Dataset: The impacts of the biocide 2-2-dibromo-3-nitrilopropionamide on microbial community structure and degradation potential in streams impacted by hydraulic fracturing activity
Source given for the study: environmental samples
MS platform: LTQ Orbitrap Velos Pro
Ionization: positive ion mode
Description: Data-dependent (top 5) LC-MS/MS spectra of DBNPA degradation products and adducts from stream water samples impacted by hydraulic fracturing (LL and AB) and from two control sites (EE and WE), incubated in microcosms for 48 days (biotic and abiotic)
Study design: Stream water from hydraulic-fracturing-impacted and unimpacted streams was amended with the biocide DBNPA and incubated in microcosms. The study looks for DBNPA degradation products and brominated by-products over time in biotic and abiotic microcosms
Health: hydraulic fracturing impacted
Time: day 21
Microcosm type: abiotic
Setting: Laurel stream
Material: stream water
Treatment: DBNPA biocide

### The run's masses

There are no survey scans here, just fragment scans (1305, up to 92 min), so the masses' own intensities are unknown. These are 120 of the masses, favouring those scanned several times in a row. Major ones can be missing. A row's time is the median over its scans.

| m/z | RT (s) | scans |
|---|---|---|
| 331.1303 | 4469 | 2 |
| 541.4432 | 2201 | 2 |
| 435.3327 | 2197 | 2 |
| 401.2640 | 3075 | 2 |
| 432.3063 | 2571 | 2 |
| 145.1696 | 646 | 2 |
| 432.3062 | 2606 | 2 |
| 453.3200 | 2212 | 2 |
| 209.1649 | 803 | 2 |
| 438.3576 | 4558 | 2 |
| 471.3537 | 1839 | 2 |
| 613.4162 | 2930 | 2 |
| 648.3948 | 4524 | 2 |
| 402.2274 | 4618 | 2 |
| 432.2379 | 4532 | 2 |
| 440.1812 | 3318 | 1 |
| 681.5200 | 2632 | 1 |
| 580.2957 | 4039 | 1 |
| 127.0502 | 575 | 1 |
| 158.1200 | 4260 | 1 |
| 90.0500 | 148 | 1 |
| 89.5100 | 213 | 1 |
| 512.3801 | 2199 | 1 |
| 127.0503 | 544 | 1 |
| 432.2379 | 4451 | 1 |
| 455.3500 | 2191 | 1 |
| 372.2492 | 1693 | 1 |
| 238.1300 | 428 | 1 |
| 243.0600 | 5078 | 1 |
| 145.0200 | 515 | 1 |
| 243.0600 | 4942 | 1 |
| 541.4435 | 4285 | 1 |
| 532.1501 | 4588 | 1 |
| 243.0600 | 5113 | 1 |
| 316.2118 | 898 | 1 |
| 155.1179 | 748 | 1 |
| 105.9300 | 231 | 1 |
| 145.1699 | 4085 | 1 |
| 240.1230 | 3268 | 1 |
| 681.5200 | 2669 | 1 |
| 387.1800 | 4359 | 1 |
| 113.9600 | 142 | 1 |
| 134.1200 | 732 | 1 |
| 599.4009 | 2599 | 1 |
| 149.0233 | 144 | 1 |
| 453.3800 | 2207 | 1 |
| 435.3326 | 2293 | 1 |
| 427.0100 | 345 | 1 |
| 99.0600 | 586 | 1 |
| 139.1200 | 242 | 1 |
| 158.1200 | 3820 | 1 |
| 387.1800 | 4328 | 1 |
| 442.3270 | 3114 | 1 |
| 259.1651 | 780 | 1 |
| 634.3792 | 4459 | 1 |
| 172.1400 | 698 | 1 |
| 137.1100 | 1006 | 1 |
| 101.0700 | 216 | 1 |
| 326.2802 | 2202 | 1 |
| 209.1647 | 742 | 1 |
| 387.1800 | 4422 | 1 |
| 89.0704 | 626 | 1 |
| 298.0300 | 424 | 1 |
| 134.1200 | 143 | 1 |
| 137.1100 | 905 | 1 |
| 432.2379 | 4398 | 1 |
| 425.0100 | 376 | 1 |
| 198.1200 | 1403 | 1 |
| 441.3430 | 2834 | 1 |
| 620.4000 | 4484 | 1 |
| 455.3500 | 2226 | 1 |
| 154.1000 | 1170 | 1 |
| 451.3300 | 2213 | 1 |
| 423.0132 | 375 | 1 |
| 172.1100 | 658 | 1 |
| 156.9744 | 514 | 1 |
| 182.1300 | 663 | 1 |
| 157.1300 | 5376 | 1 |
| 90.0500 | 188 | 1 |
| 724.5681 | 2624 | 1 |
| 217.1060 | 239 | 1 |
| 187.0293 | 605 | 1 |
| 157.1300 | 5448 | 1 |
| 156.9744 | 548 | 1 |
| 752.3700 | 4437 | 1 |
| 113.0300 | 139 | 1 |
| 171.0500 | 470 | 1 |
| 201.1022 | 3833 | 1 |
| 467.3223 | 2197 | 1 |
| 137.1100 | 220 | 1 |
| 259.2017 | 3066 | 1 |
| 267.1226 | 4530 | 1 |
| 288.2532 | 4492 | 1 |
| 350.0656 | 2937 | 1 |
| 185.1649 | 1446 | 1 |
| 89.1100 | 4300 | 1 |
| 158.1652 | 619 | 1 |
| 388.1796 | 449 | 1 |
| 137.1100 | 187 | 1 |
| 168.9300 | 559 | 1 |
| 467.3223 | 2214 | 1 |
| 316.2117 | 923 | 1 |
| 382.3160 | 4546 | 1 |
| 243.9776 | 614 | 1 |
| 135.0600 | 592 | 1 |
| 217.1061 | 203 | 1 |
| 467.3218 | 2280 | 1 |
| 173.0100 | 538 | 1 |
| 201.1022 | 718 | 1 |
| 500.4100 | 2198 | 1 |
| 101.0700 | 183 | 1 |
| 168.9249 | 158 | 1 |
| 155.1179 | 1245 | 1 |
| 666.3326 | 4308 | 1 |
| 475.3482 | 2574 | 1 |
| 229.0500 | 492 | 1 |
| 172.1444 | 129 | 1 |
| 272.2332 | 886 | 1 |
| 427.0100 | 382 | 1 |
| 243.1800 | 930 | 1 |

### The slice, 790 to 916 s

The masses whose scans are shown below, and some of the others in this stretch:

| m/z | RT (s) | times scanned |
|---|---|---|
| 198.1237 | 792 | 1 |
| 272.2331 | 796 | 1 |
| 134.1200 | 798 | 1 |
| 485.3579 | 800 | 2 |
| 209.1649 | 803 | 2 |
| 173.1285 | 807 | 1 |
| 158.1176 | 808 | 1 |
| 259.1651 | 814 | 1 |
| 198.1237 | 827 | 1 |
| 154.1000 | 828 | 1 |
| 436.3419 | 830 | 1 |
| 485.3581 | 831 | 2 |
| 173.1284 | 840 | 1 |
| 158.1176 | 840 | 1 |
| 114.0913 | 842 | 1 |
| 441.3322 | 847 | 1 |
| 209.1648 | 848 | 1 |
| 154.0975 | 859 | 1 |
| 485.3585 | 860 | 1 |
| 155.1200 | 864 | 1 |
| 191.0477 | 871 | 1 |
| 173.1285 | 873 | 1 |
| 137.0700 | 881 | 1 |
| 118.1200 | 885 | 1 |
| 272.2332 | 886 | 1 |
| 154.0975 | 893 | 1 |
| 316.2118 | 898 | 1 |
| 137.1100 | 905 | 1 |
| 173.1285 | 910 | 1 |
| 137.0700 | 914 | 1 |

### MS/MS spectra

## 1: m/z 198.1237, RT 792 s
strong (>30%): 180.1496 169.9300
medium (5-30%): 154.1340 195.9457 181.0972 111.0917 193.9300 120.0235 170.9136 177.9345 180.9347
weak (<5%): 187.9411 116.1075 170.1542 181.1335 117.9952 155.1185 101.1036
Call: Tentative composition C9H16N3O2+. Much of the strong signal is not assigned to this ion.

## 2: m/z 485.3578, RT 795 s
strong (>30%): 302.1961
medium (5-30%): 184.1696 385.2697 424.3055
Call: Tentative formulas, best first: C26H49N2O6+, score 0.43. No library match.

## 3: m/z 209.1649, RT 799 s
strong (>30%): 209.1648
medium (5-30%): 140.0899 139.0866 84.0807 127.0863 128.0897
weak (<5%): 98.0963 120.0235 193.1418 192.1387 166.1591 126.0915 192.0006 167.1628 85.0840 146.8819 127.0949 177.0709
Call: Ion C12H21N2O+, likely [M+H]+ of C12H20N2O; structure open.

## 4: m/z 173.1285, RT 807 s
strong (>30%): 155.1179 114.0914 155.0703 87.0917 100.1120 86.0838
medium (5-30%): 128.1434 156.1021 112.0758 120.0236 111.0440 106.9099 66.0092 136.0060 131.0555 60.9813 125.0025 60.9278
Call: Ion C8H17N2O2+, likely [M+H]+ of C8H16N2O2; structure open. (p = 0.82).
Peak assignments: 156.1021: C8H14NO2+; 155.1179: C8H15N2O+; 114.0914: C6H12NO+; 112.0758: C6H10NO+; 100.1120: C6H14N+; 87.0917: C4H11N2+

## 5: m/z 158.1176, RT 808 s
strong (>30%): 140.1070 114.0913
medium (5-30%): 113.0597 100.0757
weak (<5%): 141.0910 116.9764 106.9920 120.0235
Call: Ion C8H16NO2+, likely [M+H]+ of C8H15NO2; structure open. (p = 0.89).
Peak assignments: 141.0910: C8H13O2+; 140.1070: C8H14NO+; 114.0913: C6H12NO+; 113.0597: C6H9O2+; 100.0757: C5H10NO+

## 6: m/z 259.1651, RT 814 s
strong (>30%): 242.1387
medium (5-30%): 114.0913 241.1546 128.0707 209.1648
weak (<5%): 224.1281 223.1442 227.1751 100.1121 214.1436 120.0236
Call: Ion C12H23N2O4+, likely [M+H]+ of C12H22N2O4; structure open. (p = 0.93).
Structure candidates for C12H22N2O4 [M+H]+, most likely first: NC(=O)CCCCC(=O)NCCCCCC(=O)O (in silico): 12%; other: 88%
Peak assignments: 242.1387: C12H20NO4+; 241.1546: C12H21N2O3+; 224.1281: C12H18NO3+; 223.1442: C12H19N2O2+; 128.0707: C6H10NO2+; 114.0913: C6H12NO+

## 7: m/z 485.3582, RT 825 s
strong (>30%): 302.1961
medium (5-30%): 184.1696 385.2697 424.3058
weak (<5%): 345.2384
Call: Tentative formulas, best first: C26H49N2O6+, score 0.72. The first would be C26H48N2O6 as [M+H]+. Under C26H49N2O6+: assigned ions: 424.3058 C24H42NO5+, 385.2697 C20H37N2O5+, 302.1961 C15H28NO5+, 184.1696 C11H22NO+. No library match.

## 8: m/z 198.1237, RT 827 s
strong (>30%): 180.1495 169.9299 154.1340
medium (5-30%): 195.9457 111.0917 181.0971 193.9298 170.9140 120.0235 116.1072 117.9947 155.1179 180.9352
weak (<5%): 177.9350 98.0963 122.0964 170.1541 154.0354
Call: Tentative composition C9H16N3O2+. Much of the strong signal is not assigned to this ion.

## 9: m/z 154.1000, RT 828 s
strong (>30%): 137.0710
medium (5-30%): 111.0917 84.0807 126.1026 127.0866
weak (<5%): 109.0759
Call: Formula: undetermined. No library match.

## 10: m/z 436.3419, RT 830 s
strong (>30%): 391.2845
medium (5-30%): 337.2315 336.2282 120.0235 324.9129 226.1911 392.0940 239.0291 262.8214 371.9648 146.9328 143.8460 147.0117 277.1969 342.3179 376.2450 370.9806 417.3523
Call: Tentative composition C26H46NO4+. (p = 0.69).
Peak assignments: 391.2845: C24H39O4+; 342.3179: C24H40N+; 336.2282: C20H32O4+•

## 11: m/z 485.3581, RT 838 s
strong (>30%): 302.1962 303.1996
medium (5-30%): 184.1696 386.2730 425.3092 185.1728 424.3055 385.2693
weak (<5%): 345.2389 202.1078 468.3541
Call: Tentative composition C26H49N2O6+. Much of the strong signal is not assigned to this ion.

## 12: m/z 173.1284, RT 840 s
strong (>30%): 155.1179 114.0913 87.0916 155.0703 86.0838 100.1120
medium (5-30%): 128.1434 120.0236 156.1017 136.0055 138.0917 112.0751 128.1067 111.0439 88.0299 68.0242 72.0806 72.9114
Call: Ion C8H17N2O2+, likely [M+H]+ of C8H16N2O2; structure open. (p = 0.82).
Peak assignments: 156.1017: C8H14NO2+; 155.1179: C8H15N2O+; 138.0917: C8H12NO+; 128.1067: C7H14NO+; 114.0913: C6H12NO+; 112.0751: C6H10NO+; 100.1120: C6H14N+; 87.0916: C4H11N2+; 72.0806: C4H10N+

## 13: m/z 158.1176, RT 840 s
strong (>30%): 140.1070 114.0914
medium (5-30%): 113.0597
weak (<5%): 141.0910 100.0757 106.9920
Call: Ion C8H16NO2+, likely [M+H]+ of C8H15NO2; structure open. (p = 0.89).
Peak assignments: 141.0910: C8H13O2+; 140.1070: C8H14NO+; 114.0914: C6H12NO+; 113.0597: C6H9O2+; 100.0757: C5H10NO+

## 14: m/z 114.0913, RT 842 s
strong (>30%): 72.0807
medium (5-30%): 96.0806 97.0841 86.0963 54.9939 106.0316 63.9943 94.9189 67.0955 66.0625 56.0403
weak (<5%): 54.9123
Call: Ion C6H12NO+, likely [M+H]+ of C6H11NO; structure open. A better scan would help confirm this. (p = 0.87).
Structure candidates for C6H11NO [M+H]+, most likely first: Caprolactam, OC1=NCCCCC1: 12%; other: 88%
Peak assignments: 96.0806: C6H10N+; 86.0963: C5H12N+; 72.0807: C4H10N+

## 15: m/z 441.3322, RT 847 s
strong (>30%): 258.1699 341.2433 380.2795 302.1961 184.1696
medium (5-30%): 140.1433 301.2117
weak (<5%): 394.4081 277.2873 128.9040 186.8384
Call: Tentative formulas, best first: C24H45N2O5+, score 0.76. Under C24H45N2O5+: assigned ions: 380.2795 C22H38NO4+, 341.2433 C18H33N2O4+, 302.1961 C15H28NO5+, 301.2117 C15H29N2O4+, 258.1699 C13H24NO4+, 184.1696 C11H22NO+, 140.1433 C9H18N+. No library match.

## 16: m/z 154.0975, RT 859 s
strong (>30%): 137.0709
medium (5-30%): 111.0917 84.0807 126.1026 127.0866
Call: Ion formula C7H12N3O+; adduct and structure open. (p = 1.00).
Peak assignments: 137.0709: C7H9N2O+; 127.0866: C6H11N2O+; 126.1026: C6H12N3+; 111.0917: C6H11N2+; 84.0807: C5H10N+

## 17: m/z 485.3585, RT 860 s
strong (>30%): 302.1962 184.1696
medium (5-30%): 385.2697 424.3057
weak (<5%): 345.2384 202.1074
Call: Tentative formulas, best first: C26H49N2O6+, score 0.49. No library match.

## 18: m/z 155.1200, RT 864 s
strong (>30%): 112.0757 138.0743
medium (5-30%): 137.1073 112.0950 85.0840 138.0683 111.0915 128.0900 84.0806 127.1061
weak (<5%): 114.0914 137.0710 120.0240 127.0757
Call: Formula: undetermined. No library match.

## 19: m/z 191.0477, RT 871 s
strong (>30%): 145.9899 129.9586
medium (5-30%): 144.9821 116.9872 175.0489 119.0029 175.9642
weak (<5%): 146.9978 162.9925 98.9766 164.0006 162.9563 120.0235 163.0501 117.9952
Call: Reads as metal adduct ion. (p = 0.59)

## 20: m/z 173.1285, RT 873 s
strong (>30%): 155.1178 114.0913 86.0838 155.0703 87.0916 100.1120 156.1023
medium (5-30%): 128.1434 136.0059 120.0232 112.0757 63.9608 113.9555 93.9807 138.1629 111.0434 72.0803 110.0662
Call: Ion C8H17N2O2+, likely [M+H]+ of C8H16N2O2; structure open. (p = 0.82).
Peak assignments: 156.1023: C8H14NO2+; 155.1178: C8H15N2O+; 114.0913: C6H12NO+; 112.0757: C6H10NO+; 100.1120: C6H14N+; 87.0916: C4H11N2+; 72.0803: C4H10N+

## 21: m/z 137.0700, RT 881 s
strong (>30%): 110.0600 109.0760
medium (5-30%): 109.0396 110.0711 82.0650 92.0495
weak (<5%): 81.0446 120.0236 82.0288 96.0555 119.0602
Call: Ion formula C7H9N2O+; adduct and structure open. (p = 1.00).
Peak assignments: 110.0600: C6H8NO+; 109.0760: C6H9N2+; 109.0396: C5H5N2O+; 92.0495: C6H6N+; 82.0650: C5H8N+; 81.0446: C4H5N2+

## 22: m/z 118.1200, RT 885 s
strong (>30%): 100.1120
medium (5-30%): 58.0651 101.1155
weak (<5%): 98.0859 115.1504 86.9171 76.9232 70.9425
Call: Low-mass fragments fit 58.0651 C3H8N+. Formula: undetermined. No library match.

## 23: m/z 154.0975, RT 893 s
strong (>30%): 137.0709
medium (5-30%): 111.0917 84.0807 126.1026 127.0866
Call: Ion formula C7H12N3O+; adduct and structure open. (p = 1.00).
Peak assignments: 137.0709: C7H9N2O+; 127.0866: C6H11N2O+; 126.1026: C6H12N3+; 111.0917: C6H11N2+; 84.0807: C5H10N+

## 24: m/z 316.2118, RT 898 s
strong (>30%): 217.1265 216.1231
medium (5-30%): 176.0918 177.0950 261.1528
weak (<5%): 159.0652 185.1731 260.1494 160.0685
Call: Tentative composition C16H30NO5+. The call may need more than this one scan. Much of the strong signal is not assigned to this ion.

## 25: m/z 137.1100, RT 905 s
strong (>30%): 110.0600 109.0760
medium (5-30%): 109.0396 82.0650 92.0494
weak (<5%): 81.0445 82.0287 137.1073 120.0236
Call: Ion C8H13N2+, likely [M+H]+ of C8H12N2; structure open. Much of the strong signal is not assigned to this ion.

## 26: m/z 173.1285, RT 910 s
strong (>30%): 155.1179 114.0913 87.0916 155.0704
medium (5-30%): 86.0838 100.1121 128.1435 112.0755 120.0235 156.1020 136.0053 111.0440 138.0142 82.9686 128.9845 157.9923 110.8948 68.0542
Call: Ion C8H17N2O2+, likely [M+H]+ of C8H16N2O2; structure open. (p = 0.85).
Peak assignments: 156.1020: C8H14NO2+; 155.1179: C8H15N2O+; 114.0913: C6H12NO+; 112.0755: C6H10NO+; 100.1121: C6H14N+; 87.0916: C4H11N2+

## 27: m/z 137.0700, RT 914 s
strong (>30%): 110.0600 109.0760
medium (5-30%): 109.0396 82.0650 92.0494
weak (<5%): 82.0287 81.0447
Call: Ion formula C7H9N2O+; adduct and structure open. (p = 1.00).
Peak assignments: 110.0600: C6H8NO+; 109.0760: C6H9N2+; 109.0396: C5H5N2O+; 92.0494: C6H6N+; 82.0650: C5H8N+

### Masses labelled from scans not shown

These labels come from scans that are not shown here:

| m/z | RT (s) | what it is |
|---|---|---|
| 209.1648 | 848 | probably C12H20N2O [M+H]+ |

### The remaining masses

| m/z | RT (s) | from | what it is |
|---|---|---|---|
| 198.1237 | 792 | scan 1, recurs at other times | tentatively C9H16N3O2+ (the spectrum may be mixed) (perhaps background, or a peak's tail) |
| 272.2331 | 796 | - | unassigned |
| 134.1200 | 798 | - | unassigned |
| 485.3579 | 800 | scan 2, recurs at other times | unassigned (perhaps background, or a peak's tail) |
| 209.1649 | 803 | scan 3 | probably C12H20N2O [M+H]+ |
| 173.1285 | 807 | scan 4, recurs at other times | probably C8H16N2O2 [M+H]+ (perhaps background, or a peak's tail) |
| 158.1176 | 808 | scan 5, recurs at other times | probably C8H15NO2 [M+H]+ (perhaps background, or a peak's tail) |
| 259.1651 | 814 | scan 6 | probably C12H22N2O4 [M+H]+ |
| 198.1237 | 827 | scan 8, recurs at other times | tentatively C9H16N3O2+ (the spectrum may be mixed) (perhaps background, or a peak's tail) |
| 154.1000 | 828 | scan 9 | unassigned |
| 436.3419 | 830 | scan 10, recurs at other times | tentatively C26H46NO4+ (perhaps background, or a peak's tail) |
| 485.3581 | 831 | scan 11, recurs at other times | tentatively C26H49N2O6+ (the spectrum may be mixed) (perhaps background, or a peak's tail) |
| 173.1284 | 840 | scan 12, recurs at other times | probably C8H16N2O2 [M+H]+ (perhaps background, or a peak's tail) |
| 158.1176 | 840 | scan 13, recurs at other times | probably C8H15NO2 [M+H]+ (perhaps background, or a peak's tail) |
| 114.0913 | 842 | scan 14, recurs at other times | probably C6H11NO [M+H]+ (perhaps background, or a peak's tail) |
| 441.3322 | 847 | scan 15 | unassigned |
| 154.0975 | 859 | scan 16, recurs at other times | C7H12N3O+ (perhaps background, or a peak's tail) |
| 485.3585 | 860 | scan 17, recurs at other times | unassigned (perhaps background, or a peak's tail) |
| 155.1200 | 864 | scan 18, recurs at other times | unassigned (perhaps background, or a peak's tail) |
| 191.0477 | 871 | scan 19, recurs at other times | probably a metal adduct ion (perhaps background, or a peak's tail) |
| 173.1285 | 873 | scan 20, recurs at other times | probably C8H16N2O2 [M+H]+ (perhaps background, or a peak's tail) |
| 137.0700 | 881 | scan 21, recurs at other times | C7H9N2O+ (perhaps background, or a peak's tail) |
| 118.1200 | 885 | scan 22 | unassigned |
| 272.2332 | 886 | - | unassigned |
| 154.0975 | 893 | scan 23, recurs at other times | C7H12N3O+ (perhaps background, or a peak's tail) |
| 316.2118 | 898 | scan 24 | tentatively C16H30NO5+ (the spectrum may be mixed) |
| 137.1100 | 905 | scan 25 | probably C8H12N2 [M+H]+ (the spectrum may be mixed) |
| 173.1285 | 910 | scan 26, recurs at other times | probably C8H16N2O2 [M+H]+ (perhaps background, or a peak's tail) |
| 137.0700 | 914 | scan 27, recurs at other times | C7H9N2O+ (perhaps background, or a peak's tail) |